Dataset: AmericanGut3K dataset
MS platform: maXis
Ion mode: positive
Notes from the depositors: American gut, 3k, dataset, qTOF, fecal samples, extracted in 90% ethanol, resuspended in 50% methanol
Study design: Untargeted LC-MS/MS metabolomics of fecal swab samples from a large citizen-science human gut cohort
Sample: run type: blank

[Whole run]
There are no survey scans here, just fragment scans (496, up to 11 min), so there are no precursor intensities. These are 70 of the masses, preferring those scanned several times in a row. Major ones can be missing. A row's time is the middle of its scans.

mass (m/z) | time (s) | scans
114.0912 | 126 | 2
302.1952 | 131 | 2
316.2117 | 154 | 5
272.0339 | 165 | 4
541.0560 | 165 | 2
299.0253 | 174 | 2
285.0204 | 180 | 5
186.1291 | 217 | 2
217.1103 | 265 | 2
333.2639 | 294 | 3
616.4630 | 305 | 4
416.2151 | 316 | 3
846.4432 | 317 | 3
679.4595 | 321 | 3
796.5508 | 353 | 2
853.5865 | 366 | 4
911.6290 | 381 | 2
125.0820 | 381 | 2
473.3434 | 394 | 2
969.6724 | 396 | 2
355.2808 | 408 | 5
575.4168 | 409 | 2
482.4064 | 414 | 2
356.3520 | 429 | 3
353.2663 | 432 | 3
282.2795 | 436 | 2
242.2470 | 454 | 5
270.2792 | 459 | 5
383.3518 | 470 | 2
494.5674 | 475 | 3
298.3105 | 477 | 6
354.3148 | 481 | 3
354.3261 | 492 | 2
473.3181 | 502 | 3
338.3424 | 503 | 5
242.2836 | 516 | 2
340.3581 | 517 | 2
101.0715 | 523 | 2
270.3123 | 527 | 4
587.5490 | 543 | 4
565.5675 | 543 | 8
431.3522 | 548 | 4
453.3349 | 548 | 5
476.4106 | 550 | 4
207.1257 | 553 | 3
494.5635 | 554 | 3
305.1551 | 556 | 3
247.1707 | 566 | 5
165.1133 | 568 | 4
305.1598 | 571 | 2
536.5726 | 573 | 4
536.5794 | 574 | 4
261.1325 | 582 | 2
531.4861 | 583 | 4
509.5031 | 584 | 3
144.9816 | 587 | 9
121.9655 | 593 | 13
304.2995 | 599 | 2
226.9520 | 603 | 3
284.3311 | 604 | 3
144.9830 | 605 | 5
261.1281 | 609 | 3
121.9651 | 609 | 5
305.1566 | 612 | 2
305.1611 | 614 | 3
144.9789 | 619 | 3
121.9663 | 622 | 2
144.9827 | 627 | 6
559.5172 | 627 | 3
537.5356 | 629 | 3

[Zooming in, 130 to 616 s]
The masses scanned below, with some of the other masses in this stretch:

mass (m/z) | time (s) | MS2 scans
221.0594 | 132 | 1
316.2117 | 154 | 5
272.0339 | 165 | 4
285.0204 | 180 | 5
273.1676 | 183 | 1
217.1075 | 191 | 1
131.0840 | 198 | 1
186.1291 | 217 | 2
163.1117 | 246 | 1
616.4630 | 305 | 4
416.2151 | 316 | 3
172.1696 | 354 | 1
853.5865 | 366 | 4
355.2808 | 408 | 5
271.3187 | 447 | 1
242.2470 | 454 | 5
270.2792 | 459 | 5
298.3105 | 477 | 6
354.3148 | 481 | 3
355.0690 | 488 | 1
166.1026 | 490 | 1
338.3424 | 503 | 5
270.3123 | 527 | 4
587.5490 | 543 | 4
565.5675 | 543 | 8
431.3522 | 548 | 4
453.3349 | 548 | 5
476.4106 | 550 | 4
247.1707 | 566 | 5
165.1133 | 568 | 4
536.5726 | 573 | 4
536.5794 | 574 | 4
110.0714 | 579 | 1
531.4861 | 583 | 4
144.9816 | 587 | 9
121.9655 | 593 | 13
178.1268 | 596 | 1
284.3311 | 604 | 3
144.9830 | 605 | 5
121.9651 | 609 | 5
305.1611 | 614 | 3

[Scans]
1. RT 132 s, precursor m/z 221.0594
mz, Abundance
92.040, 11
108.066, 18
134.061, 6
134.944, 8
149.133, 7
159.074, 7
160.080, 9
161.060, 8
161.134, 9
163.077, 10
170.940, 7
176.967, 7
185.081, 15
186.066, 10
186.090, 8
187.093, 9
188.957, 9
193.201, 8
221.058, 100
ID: Ion formula C10H10ClN4+; adduct and structure open. This scan alone may not settle the call.

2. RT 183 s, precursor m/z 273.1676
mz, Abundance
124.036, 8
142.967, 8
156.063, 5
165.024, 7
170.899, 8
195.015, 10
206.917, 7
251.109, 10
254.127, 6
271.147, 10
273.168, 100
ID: Ion formula probably C12H26NaO5+. This scan alone may not settle the call.

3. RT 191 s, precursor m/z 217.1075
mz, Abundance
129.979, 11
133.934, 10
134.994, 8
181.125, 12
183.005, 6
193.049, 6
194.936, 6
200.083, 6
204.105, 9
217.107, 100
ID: Ion formula probably C10H17O5+. This scan alone may not settle the call.

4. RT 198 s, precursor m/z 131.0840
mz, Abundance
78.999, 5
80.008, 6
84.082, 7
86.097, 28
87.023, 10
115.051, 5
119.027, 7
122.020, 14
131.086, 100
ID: By mass alone: 84.082 C5H10N+. Possible markers: 84.082 (lysine or pipecolate immonium).

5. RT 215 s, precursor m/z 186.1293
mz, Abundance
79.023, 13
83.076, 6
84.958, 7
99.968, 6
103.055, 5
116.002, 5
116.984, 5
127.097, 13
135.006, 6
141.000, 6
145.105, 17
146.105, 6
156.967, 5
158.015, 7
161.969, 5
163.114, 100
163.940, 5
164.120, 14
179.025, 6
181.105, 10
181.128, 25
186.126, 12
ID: By mass alone: 103.055 C8H7+.

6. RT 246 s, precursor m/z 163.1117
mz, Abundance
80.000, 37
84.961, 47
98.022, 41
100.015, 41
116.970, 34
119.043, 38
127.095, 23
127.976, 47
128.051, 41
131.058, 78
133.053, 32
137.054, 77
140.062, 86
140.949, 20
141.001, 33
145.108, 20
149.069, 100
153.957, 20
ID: Ion formula probably C11H15O+. This scan alone may not settle the call. Much of the strong signal is not assigned to this ion.

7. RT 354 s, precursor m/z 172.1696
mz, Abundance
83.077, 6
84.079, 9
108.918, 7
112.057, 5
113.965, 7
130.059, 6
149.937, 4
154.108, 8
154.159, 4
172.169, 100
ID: Likely formula C10H21NO ([M+H]+, ion C10H22NO+).

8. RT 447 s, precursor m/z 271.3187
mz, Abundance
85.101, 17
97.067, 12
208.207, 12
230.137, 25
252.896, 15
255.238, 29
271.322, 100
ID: Ion formula C18H40N+; adduct and structure open. The selected precursor is its M+1 isotope peak.

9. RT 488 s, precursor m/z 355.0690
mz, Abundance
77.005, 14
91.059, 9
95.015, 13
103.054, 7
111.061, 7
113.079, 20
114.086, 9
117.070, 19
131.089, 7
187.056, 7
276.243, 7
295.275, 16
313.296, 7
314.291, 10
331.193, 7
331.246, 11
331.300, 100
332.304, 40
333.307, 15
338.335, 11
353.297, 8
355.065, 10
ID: By mass alone: 117.070 C9H9+, 103.054 C8H7+.

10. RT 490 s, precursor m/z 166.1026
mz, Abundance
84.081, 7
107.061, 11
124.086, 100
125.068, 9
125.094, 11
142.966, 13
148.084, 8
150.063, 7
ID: No confident match or formula.

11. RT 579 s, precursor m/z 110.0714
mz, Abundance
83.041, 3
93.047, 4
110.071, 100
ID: Ion formula C5H8N3+; adduct and structure open. This scan alone may not settle the call.

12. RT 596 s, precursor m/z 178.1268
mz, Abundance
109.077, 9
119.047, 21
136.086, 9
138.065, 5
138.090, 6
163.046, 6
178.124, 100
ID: No annotation.

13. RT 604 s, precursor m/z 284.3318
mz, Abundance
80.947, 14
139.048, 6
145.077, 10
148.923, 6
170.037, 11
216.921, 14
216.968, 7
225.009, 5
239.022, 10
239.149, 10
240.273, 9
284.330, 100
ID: Ion formula probably C19H42N+. This scan alone may not settle the call.

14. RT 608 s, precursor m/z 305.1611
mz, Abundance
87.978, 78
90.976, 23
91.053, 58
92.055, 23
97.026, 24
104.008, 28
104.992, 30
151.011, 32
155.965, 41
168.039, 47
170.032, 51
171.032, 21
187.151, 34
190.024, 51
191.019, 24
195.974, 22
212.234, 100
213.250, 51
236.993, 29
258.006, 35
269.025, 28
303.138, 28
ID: By mass alone: 168.039 C6H6N3O3+, 91.053 C7H7+. Possible markers: 91.053 (benzyl or tropylium).

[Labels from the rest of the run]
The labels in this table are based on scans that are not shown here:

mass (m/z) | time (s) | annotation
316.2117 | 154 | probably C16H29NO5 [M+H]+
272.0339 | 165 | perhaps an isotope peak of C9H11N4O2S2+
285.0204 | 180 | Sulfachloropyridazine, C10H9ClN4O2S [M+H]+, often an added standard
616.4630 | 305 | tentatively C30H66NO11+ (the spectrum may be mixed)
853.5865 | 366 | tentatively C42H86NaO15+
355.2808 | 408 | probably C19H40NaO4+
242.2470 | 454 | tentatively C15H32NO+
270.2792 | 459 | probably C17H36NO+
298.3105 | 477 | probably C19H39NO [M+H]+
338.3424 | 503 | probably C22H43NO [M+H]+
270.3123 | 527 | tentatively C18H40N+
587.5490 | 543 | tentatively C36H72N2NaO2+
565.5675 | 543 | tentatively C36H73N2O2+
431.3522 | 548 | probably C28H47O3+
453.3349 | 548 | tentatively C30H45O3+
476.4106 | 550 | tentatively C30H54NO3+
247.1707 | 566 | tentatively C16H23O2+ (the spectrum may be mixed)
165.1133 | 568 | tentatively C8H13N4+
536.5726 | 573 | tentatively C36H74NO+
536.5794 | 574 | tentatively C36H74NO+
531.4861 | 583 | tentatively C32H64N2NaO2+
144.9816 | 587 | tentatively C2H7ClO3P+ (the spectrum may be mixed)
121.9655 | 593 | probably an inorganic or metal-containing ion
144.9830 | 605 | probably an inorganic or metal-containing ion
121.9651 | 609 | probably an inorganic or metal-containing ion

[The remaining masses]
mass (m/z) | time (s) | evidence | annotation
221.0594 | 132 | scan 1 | probably C10H10ClN4+
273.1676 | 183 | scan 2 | tentatively C12H26NaO5+
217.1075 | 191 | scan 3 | tentatively C10H17O5+
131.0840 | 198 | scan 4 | unassigned
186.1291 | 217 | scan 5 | unassigned
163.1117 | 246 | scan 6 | tentatively C11H15O+ (the spectrum may be mixed)
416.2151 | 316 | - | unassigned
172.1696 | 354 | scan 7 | probably C10H21NO [M+H]+
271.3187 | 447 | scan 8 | perhaps an isotope peak of C18H40N+
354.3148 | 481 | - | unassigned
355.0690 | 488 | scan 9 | unassigned
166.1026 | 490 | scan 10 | unassigned
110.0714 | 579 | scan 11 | probably C5H8N3+
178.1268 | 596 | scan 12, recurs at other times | unassigned (perhaps background, or a peak's tail)
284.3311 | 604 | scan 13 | tentatively C19H42N+
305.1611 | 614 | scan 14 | unassigned